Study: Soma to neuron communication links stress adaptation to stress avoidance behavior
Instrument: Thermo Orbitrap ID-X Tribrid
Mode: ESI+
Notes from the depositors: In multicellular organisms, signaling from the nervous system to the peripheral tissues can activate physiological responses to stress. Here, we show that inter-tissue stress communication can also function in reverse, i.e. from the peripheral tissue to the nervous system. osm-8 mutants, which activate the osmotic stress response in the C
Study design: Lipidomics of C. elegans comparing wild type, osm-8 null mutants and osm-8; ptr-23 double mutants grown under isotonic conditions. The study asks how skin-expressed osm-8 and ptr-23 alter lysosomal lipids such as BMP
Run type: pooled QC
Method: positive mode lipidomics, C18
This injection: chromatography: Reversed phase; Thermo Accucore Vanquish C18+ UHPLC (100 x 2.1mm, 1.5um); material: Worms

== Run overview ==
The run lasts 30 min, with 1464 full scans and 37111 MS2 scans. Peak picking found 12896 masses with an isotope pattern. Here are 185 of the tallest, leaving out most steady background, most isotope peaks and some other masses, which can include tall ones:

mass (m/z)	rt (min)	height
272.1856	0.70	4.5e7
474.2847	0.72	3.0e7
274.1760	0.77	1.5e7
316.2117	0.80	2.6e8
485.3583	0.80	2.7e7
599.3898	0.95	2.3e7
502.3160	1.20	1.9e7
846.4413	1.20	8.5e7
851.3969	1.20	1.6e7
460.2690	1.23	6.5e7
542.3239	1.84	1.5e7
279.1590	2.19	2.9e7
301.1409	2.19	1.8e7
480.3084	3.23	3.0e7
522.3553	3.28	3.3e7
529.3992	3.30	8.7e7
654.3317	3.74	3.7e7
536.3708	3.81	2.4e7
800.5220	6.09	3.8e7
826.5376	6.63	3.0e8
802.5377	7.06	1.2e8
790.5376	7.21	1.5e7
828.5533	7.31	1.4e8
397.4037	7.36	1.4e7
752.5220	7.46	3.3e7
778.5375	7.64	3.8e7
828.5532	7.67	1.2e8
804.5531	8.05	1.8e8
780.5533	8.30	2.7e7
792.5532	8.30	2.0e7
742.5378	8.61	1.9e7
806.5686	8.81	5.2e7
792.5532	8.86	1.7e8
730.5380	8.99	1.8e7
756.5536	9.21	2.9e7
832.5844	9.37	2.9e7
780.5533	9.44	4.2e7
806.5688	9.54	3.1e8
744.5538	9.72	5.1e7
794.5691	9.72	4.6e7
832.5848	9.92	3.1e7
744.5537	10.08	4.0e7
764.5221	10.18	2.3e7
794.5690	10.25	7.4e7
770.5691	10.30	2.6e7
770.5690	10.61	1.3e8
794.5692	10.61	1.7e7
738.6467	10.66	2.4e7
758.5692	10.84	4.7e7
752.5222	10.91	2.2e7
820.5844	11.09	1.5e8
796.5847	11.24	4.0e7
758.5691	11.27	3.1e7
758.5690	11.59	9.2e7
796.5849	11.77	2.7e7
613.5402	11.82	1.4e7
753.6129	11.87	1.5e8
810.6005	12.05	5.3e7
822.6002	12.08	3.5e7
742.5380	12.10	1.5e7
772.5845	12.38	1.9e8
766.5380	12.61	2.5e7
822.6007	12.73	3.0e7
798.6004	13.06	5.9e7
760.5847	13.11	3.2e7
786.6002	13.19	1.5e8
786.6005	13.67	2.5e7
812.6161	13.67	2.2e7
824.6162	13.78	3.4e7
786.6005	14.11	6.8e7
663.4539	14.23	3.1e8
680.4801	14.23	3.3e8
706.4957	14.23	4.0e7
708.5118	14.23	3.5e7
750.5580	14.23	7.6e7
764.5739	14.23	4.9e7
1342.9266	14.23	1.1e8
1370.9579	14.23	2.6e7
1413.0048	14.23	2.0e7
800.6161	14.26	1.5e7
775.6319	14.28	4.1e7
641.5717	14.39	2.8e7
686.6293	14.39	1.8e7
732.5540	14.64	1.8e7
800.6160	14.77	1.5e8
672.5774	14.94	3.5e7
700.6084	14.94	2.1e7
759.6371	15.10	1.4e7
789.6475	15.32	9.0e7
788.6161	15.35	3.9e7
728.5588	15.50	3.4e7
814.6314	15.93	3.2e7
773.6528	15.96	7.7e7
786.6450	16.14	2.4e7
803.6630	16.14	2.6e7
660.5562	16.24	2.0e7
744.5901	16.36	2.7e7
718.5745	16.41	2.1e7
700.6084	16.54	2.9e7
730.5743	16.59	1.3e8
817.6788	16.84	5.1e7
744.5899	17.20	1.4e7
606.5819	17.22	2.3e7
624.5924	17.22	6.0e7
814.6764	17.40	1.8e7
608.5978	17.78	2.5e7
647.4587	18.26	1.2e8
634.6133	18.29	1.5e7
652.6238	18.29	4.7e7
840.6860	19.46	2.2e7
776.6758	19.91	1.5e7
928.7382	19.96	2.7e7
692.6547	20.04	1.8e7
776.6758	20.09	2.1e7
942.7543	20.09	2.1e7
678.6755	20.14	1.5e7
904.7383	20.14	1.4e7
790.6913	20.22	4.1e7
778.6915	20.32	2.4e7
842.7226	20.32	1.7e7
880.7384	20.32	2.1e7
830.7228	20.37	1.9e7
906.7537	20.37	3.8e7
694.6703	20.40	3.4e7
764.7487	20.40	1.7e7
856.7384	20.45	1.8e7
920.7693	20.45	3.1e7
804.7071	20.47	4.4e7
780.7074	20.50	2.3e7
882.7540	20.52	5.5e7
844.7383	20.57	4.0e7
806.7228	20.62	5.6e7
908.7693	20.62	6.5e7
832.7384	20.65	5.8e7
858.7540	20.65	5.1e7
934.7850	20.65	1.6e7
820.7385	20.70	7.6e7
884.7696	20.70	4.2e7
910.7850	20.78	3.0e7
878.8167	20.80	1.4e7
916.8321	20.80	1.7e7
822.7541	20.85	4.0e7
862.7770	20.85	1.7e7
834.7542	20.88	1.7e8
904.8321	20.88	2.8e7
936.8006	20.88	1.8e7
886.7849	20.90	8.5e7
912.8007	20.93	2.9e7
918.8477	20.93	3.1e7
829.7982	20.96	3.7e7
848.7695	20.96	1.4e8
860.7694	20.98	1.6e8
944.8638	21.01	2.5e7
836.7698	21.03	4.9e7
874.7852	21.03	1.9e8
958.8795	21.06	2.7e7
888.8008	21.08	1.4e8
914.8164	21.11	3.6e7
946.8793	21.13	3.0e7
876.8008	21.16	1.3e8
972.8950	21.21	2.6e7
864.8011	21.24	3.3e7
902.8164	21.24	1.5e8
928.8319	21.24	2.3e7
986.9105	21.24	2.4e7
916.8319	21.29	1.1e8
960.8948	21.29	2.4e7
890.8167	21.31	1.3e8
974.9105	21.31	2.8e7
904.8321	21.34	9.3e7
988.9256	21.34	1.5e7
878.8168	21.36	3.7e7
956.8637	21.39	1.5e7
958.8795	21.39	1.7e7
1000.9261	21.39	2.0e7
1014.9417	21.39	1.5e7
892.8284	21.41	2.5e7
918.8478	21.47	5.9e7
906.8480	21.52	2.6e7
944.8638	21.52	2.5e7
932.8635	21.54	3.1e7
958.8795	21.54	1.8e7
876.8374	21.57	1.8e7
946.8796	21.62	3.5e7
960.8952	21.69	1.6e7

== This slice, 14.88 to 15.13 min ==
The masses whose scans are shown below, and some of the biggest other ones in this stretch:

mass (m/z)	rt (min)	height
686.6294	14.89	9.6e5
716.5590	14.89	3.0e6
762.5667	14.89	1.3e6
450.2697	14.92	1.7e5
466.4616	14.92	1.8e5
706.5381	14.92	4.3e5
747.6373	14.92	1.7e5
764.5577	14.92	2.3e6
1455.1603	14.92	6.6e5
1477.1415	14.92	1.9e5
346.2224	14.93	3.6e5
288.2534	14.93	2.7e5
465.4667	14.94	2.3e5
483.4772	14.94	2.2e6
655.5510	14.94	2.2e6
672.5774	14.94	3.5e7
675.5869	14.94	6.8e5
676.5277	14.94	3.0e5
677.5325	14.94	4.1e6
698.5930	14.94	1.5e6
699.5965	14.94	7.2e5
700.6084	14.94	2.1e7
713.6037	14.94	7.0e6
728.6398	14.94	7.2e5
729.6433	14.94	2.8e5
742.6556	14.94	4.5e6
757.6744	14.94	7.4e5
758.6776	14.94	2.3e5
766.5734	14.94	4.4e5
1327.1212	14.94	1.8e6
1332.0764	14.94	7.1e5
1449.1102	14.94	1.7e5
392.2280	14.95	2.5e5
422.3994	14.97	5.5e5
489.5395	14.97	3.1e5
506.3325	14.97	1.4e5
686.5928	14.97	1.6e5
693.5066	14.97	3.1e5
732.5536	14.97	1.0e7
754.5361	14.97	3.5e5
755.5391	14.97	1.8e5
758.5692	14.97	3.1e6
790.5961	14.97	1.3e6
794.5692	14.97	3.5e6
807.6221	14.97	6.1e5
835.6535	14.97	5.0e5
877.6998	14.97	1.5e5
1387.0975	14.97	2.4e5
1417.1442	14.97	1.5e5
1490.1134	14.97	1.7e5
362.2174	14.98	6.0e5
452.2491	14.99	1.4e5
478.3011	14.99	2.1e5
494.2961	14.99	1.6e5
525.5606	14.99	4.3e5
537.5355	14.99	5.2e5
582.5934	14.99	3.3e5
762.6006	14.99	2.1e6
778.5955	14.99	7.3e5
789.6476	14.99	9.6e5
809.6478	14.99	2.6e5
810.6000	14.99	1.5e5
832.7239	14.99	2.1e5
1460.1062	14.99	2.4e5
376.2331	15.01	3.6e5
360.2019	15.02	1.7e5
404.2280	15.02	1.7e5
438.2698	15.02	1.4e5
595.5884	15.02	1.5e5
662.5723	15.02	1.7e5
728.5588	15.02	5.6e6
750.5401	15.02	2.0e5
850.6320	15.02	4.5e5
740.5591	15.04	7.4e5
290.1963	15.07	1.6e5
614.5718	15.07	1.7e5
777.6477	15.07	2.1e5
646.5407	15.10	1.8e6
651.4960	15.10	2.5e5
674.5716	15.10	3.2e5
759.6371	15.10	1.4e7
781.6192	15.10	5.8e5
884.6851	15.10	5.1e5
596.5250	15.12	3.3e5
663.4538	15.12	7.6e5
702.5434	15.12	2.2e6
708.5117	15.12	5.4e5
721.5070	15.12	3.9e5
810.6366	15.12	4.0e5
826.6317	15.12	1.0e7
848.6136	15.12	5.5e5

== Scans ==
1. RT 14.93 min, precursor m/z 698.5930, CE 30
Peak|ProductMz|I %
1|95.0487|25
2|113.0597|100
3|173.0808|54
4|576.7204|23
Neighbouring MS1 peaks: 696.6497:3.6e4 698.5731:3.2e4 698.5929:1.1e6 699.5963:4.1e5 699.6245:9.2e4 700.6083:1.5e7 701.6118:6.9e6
Ion formula probably C41H80NO7+. This scan alone may not settle the call.
Annotated peaks: 95.0487: C6H7O+ | 113.0597: C6H9O2+ | 173.0808: C8H13O4+

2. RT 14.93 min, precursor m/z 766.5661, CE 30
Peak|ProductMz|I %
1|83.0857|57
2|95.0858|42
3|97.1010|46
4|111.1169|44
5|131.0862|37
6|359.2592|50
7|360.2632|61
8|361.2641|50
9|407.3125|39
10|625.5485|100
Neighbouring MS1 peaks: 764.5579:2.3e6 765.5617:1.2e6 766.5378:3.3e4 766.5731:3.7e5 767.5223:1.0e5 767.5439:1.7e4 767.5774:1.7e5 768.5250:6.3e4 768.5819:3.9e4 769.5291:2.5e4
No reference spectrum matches. No confident formula. By mass alone: 111.1169 C8H15+, 97.1010 C7H13+, 95.0858 C7H11+, 83.0857 C6H11+.

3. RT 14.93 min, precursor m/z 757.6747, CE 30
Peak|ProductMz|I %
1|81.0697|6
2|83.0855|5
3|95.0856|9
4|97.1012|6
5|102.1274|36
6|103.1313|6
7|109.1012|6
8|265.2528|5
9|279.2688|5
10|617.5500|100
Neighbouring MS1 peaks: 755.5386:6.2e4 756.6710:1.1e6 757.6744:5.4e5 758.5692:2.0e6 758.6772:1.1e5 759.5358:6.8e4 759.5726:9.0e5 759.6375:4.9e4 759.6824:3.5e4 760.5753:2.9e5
Ion formula probably C45H90NO7+. What was isolated is the M+1 isotope of that ion.

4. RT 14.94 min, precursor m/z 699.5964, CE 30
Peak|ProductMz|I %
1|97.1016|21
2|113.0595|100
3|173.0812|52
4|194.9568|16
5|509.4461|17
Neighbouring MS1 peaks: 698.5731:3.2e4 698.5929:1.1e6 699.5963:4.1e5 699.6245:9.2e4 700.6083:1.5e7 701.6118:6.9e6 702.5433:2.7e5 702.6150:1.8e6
Ion formula probably C41H80NO7+. What was isolated is the M+1 isotope of that ion.

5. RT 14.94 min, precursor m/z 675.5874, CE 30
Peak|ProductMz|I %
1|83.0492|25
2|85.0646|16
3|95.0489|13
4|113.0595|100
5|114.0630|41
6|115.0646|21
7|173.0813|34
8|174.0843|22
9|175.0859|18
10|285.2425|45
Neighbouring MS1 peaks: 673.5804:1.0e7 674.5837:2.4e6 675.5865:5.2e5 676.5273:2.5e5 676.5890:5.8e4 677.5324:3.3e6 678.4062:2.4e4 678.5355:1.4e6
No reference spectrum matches. No confident formula. By mass alone: 113.0595 C6H9O2+, 95.0489 C6H7O+, 85.0646 C5H9O+, 83.0492 C5H7O+.

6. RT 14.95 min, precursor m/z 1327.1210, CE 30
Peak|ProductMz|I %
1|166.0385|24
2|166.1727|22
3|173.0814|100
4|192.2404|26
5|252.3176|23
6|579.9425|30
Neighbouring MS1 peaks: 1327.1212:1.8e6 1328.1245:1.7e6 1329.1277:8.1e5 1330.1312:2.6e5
Ion formula probably C78H152NO14+. Another ion of the same compound would help confirm this.

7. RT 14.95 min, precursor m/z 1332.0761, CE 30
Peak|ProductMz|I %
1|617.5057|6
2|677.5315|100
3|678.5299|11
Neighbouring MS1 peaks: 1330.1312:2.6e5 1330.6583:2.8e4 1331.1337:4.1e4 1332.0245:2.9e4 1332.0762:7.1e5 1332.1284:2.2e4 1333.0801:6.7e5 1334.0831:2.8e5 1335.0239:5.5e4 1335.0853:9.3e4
Ion formula probably C78H148NaO14+. Another ion of the same compound would help confirm this. Much of the strong signal is not assigned to this ion.

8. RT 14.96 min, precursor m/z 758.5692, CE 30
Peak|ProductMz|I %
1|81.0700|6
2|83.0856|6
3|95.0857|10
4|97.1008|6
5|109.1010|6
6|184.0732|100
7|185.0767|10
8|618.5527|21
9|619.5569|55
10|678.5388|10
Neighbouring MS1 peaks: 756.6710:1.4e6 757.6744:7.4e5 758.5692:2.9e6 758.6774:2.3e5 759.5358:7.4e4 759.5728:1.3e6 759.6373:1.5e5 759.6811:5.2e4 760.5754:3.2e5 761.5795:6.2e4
Fragments are those of a phosphatidylcholine. Mass fits PC 34:2, C42H80NO8P, as [M+H]+.
Annotated peaks: 81.0700: C6H9+ | 83.0856: C6H11+ | 95.0857: C7H11+ | 97.1008: C7H13+ | 109.1010: C8H13+ | 184.0732: C5H15NO4P+

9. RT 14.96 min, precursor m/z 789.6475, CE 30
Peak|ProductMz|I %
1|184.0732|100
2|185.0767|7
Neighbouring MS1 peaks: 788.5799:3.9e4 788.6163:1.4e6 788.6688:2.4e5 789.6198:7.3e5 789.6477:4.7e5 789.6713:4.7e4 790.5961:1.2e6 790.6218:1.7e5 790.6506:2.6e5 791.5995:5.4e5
Ion formula probably C44H90N2O7P+. The spectrum may be mixed.
Annotated peaks: 184.0732: C5H15NO4P+

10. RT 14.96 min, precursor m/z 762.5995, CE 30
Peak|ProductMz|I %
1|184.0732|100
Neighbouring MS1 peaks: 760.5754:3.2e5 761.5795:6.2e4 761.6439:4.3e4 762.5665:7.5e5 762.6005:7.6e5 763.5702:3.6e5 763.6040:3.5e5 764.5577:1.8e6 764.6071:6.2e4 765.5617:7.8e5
phosphatidylcholine; PC 34:0; C42H84NO8P; [M+H]+.
Annotated peaks: 184.0732: C5H15NO4P+

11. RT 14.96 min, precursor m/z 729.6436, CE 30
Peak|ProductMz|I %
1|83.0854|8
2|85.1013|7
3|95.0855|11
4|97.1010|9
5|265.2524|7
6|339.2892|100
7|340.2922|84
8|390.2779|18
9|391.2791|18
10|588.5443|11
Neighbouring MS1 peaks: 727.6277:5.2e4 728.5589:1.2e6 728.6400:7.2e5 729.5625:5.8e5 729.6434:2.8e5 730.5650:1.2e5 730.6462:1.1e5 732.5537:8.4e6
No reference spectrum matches. No confident formula. By mass alone: 97.1010 C7H13+, 95.0855 C7H11+, 85.1013 C6H13+, 83.0854 C6H11+. The spectrum may be mixed.

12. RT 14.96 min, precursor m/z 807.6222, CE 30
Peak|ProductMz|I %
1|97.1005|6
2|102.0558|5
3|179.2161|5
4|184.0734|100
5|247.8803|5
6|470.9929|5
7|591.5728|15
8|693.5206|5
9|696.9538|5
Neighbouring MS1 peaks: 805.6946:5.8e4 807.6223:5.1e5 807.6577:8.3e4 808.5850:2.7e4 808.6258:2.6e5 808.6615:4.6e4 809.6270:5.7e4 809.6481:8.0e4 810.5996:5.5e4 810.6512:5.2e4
Tentatively the lipid PS O-37:1 (C43H84NO9P, [M+NH4]+). This scan alone may not settle the call.
Annotated peaks: 97.1005: C7H13+ | 184.0734: C5H15NO4P+ | 693.5206: C41H74O6P+

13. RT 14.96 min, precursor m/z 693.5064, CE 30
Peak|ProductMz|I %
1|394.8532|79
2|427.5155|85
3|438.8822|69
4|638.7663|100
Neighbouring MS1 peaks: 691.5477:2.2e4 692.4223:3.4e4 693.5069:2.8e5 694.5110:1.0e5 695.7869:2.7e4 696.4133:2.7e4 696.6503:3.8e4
Ion formula probably C39H74KO7+. Another ion of the same compound would help confirm this. Much of the strong signal is not assigned to this ion.

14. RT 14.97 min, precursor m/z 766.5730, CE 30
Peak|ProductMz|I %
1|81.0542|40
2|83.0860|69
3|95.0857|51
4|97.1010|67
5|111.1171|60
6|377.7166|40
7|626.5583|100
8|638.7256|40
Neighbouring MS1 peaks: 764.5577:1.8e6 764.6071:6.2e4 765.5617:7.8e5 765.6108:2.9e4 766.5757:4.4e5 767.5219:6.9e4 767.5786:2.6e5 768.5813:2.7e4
Ion formula probably C44H81NO7P+. Likely class: Glycerophospholipids. This scan alone may not settle the call.
Annotated peaks: 83.0860: C6H11+ | 95.0857: C7H11+ | 97.1010: C7H13+ | 111.1171: C8H15+

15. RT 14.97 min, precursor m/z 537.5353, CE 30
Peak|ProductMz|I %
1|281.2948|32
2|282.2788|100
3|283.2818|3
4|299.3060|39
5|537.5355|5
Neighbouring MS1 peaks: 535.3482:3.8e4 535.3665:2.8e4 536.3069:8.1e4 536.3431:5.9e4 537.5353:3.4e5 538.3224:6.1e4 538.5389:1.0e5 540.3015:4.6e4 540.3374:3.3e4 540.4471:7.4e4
Likely N-[2-(hexadecanoylamino)ethyl]hexadecanamide, CCCCCCCCCCCCCCCC(=O)NCCNC(=O)CCCCCCCCCCCCCCC or a close isomer (C34H68N2O2, [M+H]+). Likely class: Fatty Acyls.
Annotated peaks: 281.2948: C18H37N2+ | 282.2788: C18H36NO+ | 299.3060: C18H39N2O+ | 537.5355: C34H69N2O2+ precursor

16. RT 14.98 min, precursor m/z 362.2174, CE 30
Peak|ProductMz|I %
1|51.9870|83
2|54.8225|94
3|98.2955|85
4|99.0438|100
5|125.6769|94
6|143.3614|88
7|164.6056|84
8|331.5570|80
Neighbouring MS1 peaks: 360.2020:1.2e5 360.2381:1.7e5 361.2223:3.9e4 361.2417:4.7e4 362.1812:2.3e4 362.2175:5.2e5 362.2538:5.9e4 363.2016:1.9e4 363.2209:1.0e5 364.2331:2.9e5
Ion formula probably C17H32NO7+. This scan alone may not settle the call. Much of the strong signal is not assigned to this ion.

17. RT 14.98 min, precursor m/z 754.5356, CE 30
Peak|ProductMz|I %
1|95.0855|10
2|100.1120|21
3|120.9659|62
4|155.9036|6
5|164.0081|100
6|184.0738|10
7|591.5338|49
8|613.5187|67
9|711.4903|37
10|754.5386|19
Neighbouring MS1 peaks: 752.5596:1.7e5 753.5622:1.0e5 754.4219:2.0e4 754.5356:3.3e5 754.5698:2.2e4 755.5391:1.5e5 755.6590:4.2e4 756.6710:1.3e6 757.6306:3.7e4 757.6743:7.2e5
The ion is C40H78NNaO8P+. Likely class: Glycerophospholipids.
Annotated peaks: 95.0855: C7H11+ | 100.1120: C6H14N+ | 164.0081: C2H8NNaO4P+ | 591.5338: C38H71O4+ loss of C2H7NNaO4P | 711.4903: C38H73NaO8P+ loss of C2H5N | 754.5386: C40H78NNaO8P+ precursor

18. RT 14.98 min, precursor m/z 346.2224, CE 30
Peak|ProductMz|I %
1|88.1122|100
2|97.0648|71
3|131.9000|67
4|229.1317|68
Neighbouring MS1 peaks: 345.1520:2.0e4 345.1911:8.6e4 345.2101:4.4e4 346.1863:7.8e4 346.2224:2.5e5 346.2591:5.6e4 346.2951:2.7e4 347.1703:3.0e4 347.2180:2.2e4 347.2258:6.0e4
Ion formula probably C17H32NO6+.
Annotated peaks: 88.1122: C5H14N+ | 97.0648: C6H9O+

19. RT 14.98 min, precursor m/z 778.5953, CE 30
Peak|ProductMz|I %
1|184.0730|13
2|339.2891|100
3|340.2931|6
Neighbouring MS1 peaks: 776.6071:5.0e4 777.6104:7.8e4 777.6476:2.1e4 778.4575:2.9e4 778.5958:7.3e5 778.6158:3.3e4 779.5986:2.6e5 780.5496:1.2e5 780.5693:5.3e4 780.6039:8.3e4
Probably PS O-36:0, C42H84NO9P, as [M+H]+.
Annotated peaks: 184.0730: C5H15NO4P+ | 339.2891: C21H39O3+

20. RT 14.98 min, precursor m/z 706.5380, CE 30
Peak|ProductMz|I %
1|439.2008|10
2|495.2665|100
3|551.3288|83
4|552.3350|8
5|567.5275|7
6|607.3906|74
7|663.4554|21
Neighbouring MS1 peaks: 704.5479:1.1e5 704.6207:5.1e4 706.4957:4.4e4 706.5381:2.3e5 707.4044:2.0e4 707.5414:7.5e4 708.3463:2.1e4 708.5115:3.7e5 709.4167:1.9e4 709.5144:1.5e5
Ion formula probably C38H77NO8P+. Much of the strong signal is not assigned to this ion.

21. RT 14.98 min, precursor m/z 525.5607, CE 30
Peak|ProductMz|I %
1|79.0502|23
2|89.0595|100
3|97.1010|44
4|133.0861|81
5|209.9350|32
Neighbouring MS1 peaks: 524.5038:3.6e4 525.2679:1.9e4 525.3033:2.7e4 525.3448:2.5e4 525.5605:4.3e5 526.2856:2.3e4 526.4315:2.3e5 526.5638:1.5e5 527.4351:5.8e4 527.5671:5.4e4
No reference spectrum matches. No confident formula. By mass alone: 133.0861 C6H13O3+, 97.1010 C7H13+, 89.0595 C4H9O2+. Possible markers: 133.0861 (polyethylene glycol unit), 89.0595 (polyethylene glycol unit).

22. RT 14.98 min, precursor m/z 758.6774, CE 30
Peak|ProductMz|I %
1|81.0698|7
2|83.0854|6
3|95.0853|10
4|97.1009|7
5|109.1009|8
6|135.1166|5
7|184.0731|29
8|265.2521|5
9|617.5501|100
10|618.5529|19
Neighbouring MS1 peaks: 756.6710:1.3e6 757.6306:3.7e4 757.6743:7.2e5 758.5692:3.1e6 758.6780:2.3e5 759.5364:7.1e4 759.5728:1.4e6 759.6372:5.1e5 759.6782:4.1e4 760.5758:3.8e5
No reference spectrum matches. Candidate ion formulas, none certain: C45H93NO5P+ 0.11. By mass alone: 109.1009 C8H13+, 97.1009 C7H13+, 95.0853 C7H11+, 83.0854 C6H11+, 81.0698 C6H9+. The spectrum may be mixed.

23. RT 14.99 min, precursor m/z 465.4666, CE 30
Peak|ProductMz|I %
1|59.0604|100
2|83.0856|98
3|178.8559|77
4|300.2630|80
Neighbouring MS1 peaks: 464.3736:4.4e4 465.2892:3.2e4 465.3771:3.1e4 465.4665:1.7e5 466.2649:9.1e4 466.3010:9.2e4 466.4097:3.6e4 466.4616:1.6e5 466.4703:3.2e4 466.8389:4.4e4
Ion formula probably C31H61O2+. This scan alone may not settle the call. Much of the strong signal is not assigned to this ion.

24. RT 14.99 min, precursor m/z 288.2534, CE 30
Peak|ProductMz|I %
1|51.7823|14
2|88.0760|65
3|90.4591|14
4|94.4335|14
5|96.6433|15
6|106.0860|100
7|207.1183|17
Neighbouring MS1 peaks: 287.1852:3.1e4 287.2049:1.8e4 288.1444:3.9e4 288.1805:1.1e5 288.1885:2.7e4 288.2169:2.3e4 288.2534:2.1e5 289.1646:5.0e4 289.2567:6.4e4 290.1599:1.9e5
[M+H]+ of C16H33NO3; a weak lead is Lauryl diethanolamide, CCCCCCCCCCCC(=O)N(CCO)CCO or something close to it. Likely class: Fatty Acyls.
Annotated peaks: 88.0760: C4H10NO+ | 106.0860: C4H12NO2+ loss of C12H22O
Ranked candidates for C16H33NO3 [M+H]+: 0.32 Lauryl diethanolamide, CCCCCCCCCCCC(=O)N(CCO)CCO | 0.68 none of these

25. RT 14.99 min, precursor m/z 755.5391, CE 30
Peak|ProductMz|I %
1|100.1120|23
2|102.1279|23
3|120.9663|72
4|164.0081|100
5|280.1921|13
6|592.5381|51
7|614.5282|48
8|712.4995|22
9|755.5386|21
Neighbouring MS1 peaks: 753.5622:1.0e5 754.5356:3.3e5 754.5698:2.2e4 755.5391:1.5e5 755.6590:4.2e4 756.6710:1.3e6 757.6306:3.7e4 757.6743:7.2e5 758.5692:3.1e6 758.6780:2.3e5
Lipid PE 35:1 (C40H78NO8P, [M+Na]+); chains and positions are not fixed. What was isolated is the M+1 isotope of that ion.

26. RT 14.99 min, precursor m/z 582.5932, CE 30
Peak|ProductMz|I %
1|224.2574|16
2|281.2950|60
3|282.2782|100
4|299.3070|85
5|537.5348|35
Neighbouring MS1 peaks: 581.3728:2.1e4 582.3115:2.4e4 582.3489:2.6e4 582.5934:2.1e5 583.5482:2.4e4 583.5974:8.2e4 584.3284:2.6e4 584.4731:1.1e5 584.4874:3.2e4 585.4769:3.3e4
[M+NH4]+ of C36H72N2O2; a weak lead is N-[2-(hexadecanoylamino)ethyl]octadecanamide, CCCCCCCCCCCCCCCCCC(=O)NCCNC(=O)CCCCCCCCCCCCCCC or something close to it.
Annotated peaks: 281.2950: C18H37N2+ | 282.2782: C18H36NO+ | 537.5348: C34H69N2O2+ loss of C2H7N

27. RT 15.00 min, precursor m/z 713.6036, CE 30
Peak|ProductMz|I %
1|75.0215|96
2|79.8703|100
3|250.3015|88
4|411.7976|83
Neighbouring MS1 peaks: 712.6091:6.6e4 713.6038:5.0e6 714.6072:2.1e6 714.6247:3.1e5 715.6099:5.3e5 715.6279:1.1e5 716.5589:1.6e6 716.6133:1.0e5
Ion formula probably C41H81N2O7+. Another ion of the same compound would help confirm this. Much of the strong signal is not assigned to this ion.

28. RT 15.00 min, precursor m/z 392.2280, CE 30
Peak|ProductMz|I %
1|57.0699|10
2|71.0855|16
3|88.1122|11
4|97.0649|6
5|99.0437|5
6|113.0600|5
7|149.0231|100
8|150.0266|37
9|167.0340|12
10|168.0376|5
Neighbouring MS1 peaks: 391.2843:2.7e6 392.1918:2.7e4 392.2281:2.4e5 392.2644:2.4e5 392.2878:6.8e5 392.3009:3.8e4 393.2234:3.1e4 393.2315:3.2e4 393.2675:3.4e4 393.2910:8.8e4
Ion formula probably C18H34NO8+. This spectrum alone may not be enough to confirm it. The spectrum may be mixed.
Annotated peaks: 57.0699: C4H9+ | 71.0855: C5H11+ | 97.0649: C6H9O+ | 99.0437: C5H7O2+ | 113.0600: C6H9O2+ | 149.0231: C8H5O3+ | 167.0340: C8H7O4+

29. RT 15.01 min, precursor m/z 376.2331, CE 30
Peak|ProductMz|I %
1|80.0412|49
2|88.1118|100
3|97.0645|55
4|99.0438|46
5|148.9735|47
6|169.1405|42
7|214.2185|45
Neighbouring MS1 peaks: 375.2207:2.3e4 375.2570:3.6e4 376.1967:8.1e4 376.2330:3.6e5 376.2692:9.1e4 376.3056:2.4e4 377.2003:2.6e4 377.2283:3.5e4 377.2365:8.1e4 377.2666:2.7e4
Ion formula probably C18H34NO7+. Another ion of the same compound would help confirm this.
Annotated peaks: 88.1118: C5H14N+ | 97.0645: C6H9O+ | 99.0438: C5H7O2+

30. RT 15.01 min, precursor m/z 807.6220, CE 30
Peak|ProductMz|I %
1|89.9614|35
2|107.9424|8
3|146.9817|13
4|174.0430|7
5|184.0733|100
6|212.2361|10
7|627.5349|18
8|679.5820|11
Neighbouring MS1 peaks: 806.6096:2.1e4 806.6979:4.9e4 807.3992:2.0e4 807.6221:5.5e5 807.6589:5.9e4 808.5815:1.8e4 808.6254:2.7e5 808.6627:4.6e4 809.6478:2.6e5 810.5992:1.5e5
Probably PS O-37:1, C43H84NO9P, as [M+NH4]+. This scan alone may not settle the call.
Annotated peaks: 184.0733: C5H15NO4P+ | 212.2361: C14H30N+

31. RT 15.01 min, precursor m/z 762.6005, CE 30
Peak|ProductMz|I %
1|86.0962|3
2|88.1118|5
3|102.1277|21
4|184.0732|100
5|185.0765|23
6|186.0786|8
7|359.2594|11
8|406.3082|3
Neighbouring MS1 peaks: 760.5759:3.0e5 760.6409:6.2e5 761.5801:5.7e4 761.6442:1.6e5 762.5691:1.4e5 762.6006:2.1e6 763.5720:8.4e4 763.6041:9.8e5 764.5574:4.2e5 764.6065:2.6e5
Level 3: PC 34:0 | C42H84NO8P | [M+H]+.
Annotated peaks: 88.1118: C5H14N+ | 102.1277: C6H16N+ | 184.0732: C5H15NO4P+ | 359.2594: C26H33N+•

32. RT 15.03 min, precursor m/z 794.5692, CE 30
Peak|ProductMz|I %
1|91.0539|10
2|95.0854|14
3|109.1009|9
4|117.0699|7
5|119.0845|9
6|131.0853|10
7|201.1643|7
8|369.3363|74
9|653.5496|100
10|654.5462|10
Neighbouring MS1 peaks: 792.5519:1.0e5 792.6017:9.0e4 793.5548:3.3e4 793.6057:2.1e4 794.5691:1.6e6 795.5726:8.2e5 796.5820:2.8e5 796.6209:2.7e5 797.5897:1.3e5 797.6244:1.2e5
The ion is C45H81NO8P+.
Annotated peaks: 91.0539: C7H7+ | 95.0854: C7H11+ | 109.1009: C8H13+ | 117.0699: C9H9+ | 119.0845: C9H11+ | 131.0853: C10H11+ | 201.1643: C15H21+ | 369.3363: C23H45O3+ | 653.5496: C43H73O4+ loss of C2H8NO4P | 654.5462: C42H72NO4+ loss of C3H9O4P

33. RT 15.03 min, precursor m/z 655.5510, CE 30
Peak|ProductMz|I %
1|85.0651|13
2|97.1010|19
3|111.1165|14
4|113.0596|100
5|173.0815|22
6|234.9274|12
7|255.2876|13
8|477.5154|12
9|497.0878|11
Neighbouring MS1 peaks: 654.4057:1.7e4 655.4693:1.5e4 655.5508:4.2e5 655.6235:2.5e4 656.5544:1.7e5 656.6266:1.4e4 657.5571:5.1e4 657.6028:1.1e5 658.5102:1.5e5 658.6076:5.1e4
Appears at about the same time as scan 13, and together they fit one molecule, C39H74O7, as [M+K]+ there and [M+H]+ here. So this ion is probably C39H75O7+.
Annotated peaks: 85.0651: C5H9O+ | 97.1010: C7H13+ | 111.1165: C8H15+ | 113.0596: C6H9O2+ | 173.0815: C8H13O4+

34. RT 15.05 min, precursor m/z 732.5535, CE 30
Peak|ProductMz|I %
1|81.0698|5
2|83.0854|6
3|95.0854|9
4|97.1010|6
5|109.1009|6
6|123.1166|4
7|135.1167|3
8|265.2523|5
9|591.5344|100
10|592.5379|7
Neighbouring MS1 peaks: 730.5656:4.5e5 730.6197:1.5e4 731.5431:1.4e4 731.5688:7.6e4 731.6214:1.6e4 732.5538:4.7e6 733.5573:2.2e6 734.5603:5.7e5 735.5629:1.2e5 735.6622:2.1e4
Level 3: PE 35:1 | C40H78NO8P | [M+H]+.
Annotated peaks: 81.0698: C6H9+ | 83.0854: C6H11+ | 95.0854: C7H11+ | 97.1010: C7H13+ | 109.1009: C8H13+ | 265.2523: C18H33O+ | 591.5344: C38H71O4+ loss of C2H8NO4P

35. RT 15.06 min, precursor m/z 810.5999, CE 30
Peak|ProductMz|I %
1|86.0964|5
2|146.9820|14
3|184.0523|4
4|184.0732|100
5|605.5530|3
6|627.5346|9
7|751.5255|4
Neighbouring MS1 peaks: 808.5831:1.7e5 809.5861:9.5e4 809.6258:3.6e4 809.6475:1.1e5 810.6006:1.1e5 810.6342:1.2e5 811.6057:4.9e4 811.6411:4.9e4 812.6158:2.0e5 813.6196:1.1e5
The ion is C44H86NNaO8P+. Likely class: Glycerophospholipids.
Annotated peaks: 86.0964: C5H12N+ | 146.9820: C2H5NaO4P+ | 627.5346: C41H71O4+

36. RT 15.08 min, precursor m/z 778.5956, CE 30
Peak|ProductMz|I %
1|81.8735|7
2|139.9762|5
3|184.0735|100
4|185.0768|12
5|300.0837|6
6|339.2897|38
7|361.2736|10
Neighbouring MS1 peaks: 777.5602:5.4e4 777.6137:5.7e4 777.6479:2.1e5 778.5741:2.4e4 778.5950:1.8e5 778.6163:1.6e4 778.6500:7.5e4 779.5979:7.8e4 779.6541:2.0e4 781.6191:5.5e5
C42H85NO9P+; most likely C42H84NO9P as [M+H]+. No structure assigned. Likely class: Glycerophospholipids.
Annotated peaks: 184.0735: C5H15NO4P+ | 300.0837: C9H19NO8P+ | 339.2897: C21H39O3+ | 361.2736: C23H37O3+

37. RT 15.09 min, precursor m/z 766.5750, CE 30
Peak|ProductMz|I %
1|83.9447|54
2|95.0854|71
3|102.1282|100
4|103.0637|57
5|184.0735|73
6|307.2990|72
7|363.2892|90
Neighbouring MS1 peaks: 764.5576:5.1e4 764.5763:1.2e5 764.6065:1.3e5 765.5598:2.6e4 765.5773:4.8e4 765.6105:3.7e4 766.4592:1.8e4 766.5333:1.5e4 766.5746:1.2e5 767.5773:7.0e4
[M+H]+ of PC O-36:5, C44H80NO7P (rule-based lipid annotation).
Annotated peaks: 95.0854: C7H11+ | 102.1282: C6H16N+ | 184.0735: C5H15NO4P+ | 307.2990: C21H39O+ | 363.2892: C23H39O3+

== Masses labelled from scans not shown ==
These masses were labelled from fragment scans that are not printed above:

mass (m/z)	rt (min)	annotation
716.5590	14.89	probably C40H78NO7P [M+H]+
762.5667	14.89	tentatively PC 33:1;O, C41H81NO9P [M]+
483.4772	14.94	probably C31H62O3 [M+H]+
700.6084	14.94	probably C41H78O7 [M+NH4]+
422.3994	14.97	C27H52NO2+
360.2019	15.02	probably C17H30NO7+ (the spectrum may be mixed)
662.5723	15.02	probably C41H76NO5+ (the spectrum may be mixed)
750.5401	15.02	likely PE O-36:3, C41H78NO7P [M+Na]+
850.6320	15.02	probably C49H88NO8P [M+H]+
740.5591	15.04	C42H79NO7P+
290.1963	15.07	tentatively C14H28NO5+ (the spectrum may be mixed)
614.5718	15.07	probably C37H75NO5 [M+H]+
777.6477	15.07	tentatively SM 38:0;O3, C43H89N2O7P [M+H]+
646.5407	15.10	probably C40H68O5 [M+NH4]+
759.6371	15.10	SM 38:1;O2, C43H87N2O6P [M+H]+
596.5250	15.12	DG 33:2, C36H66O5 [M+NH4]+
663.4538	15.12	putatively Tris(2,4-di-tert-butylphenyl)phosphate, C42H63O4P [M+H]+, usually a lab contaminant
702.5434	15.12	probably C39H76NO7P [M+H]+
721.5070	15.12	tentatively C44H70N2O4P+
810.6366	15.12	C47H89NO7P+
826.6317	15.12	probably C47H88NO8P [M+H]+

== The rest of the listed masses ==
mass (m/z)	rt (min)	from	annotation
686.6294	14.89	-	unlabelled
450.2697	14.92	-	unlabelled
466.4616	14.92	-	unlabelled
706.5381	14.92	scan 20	tentatively C38H77NO8P+ (the spectrum may be mixed)
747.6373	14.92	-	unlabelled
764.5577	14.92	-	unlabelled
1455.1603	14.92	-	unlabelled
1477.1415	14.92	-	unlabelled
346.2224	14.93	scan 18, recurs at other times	tentatively C17H32NO6+ (perhaps background, or a peak's tail)
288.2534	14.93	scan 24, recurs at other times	tentatively Lauryl diethanolamide or an isomer, C16H33NO3 [M+H]+, usually a lab contaminant (perhaps background, or a peak's tail)
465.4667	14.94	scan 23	tentatively C31H61O2+ (the spectrum may be mixed)
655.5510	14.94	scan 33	probably C39H74O7 [M+H]+
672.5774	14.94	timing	probably [M+NH4]+ of the molecule that gives 655.5510 (C39H74O7)
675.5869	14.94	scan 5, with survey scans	probably an isotope peak of 672.5774
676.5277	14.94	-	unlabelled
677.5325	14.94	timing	probably [M+Na]+ of the molecule that gives 655.5510 (C39H74O7)
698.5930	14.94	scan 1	tentatively C41H80NO7+
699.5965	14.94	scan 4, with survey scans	probably an isotope peak of 698.5930
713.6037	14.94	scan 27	tentatively C41H81N2O7+ (the spectrum may be mixed)
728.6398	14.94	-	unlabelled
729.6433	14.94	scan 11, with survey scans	probably an isotope peak of 728.6398
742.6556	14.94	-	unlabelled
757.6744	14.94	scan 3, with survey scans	probably an isotope peak of 756.6710
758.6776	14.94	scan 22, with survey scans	probably an isotope peak of 756.6710
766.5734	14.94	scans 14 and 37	PC O-36:5, C44H80NO7P [M+H]+
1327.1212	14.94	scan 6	tentatively C78H152NO14+
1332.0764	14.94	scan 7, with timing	probably [2M+Na]+ of the molecule that gives 655.5510 (C39H74O7)
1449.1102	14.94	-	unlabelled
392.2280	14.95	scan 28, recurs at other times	tentatively C18H34NO8+ (the spectrum may be mixed) (perhaps background, or a peak's tail)
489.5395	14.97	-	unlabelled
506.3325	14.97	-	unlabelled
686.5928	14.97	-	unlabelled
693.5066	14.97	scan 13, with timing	probably [M+K]+ of the molecule that gives 655.5510 (C39H74O7)
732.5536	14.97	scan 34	PE 35:1, C40H78NO8P [M+H]+
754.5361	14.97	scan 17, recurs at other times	C40H78NNaO8P+ (perhaps background, or a peak's tail)
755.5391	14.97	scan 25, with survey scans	probably an isotope peak of 754.5361
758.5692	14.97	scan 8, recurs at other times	PC 34:2, C42H80NO8P [M+H]+ (perhaps background, or a peak's tail)
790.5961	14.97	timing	probably [M+H]+ of the molecule that gives 807.6221 (likely PS O-37:1)
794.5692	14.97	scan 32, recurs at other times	C45H81NO8P+ (perhaps background, or a peak's tail)
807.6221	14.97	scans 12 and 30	likely PS O-37:1, C43H84NO9P [M+NH4]+
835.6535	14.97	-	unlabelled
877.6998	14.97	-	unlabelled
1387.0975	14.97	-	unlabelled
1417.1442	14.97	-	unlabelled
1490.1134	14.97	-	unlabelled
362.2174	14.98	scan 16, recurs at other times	tentatively C17H32NO7+ (the spectrum may be mixed) (perhaps background, or a peak's tail)
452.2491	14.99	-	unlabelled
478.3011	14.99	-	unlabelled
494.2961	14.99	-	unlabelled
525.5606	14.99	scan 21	unlabelled
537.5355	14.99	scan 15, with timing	likely N-[2-(hexadecanoylamino)ethyl]hexadecanamide or an isomer, C34H68N2O2 [M+H]+, usually a lab contaminant, though it may just be an in-source fragment of the molecule that gives 582.5934 (tentatively N-[2-(hexadecanoylamino)ethyl]octadecanamide or an isomer), usually a lab contaminant
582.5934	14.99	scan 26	tentatively N-[2-(hexadecanoylamino)ethyl]octadecanamide or an isomer, C36H72N2O2 [M+NH4]+, usually a lab contaminant
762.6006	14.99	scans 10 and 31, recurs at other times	PC 34:0, C42H84NO8P [M+H]+ (perhaps background, or a peak's tail)
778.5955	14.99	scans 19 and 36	likely PS O-36:0, C42H84NO9P [M+H]+
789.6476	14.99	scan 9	tentatively C44H90N2O7P+ (the spectrum may be mixed)
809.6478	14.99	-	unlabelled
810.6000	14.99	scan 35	C44H86NNaO8P+
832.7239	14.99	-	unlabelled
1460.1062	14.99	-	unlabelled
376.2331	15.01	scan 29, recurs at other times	tentatively C18H34NO7+ (perhaps background, or a peak's tail)
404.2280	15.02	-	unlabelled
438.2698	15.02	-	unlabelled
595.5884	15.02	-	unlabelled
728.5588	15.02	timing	probably [M+H]+ of the molecule that gives 750.5401 (likely PE O-36:3)
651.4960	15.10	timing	probably [M+Na]+ of the molecule that gives 646.5407 (C40H68O5)
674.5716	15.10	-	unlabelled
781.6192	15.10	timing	probably [M+Na]+ of the molecule that gives 759.6371 (SM 38:1;O2)
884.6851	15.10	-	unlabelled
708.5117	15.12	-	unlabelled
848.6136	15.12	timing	probably [M+Na]+ of the molecule that gives 826.6317 (C47H88NO8P)

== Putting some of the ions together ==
- At 14.94 min, 5 masses probably come from one molecule, C39H74O7: 655.5510 [M+H]+, 677.5325 [M+Na]+, 672.5774 [M+NH4]+, 693.5066 [M+K]+ and 1332.0764 [2M+Na]+.
- At 14.97 min, 2 masses probably come from one molecule, likely PS O-37:1 (C43H84NO9P): 807.6221 [M+NH4]+ and 790.5961 [M+H]+.
- At 15.02 min, 2 masses probably come from one molecule, likely PE O-36:3 (C41H78NO7P): 750.5401 [M+Na]+ and 728.5588 [M+H]+.
- At 15.10 min, 2 masses probably come from one molecule, SM 38:1;O2 (C43H87N2O6P): 759.6371 [M+H]+ and 781.6192 [M+Na]+.
- At 15.10 min, 2 masses probably come from one molecule, C40H68O5: 646.5407 [M+NH4]+ and 651.4960 [M+Na]+.
- At 15.12 min, 2 masses probably come from one molecule, C47H88NO8P: 826.6317 [M+H]+ and 848.6136 [M+Na]+.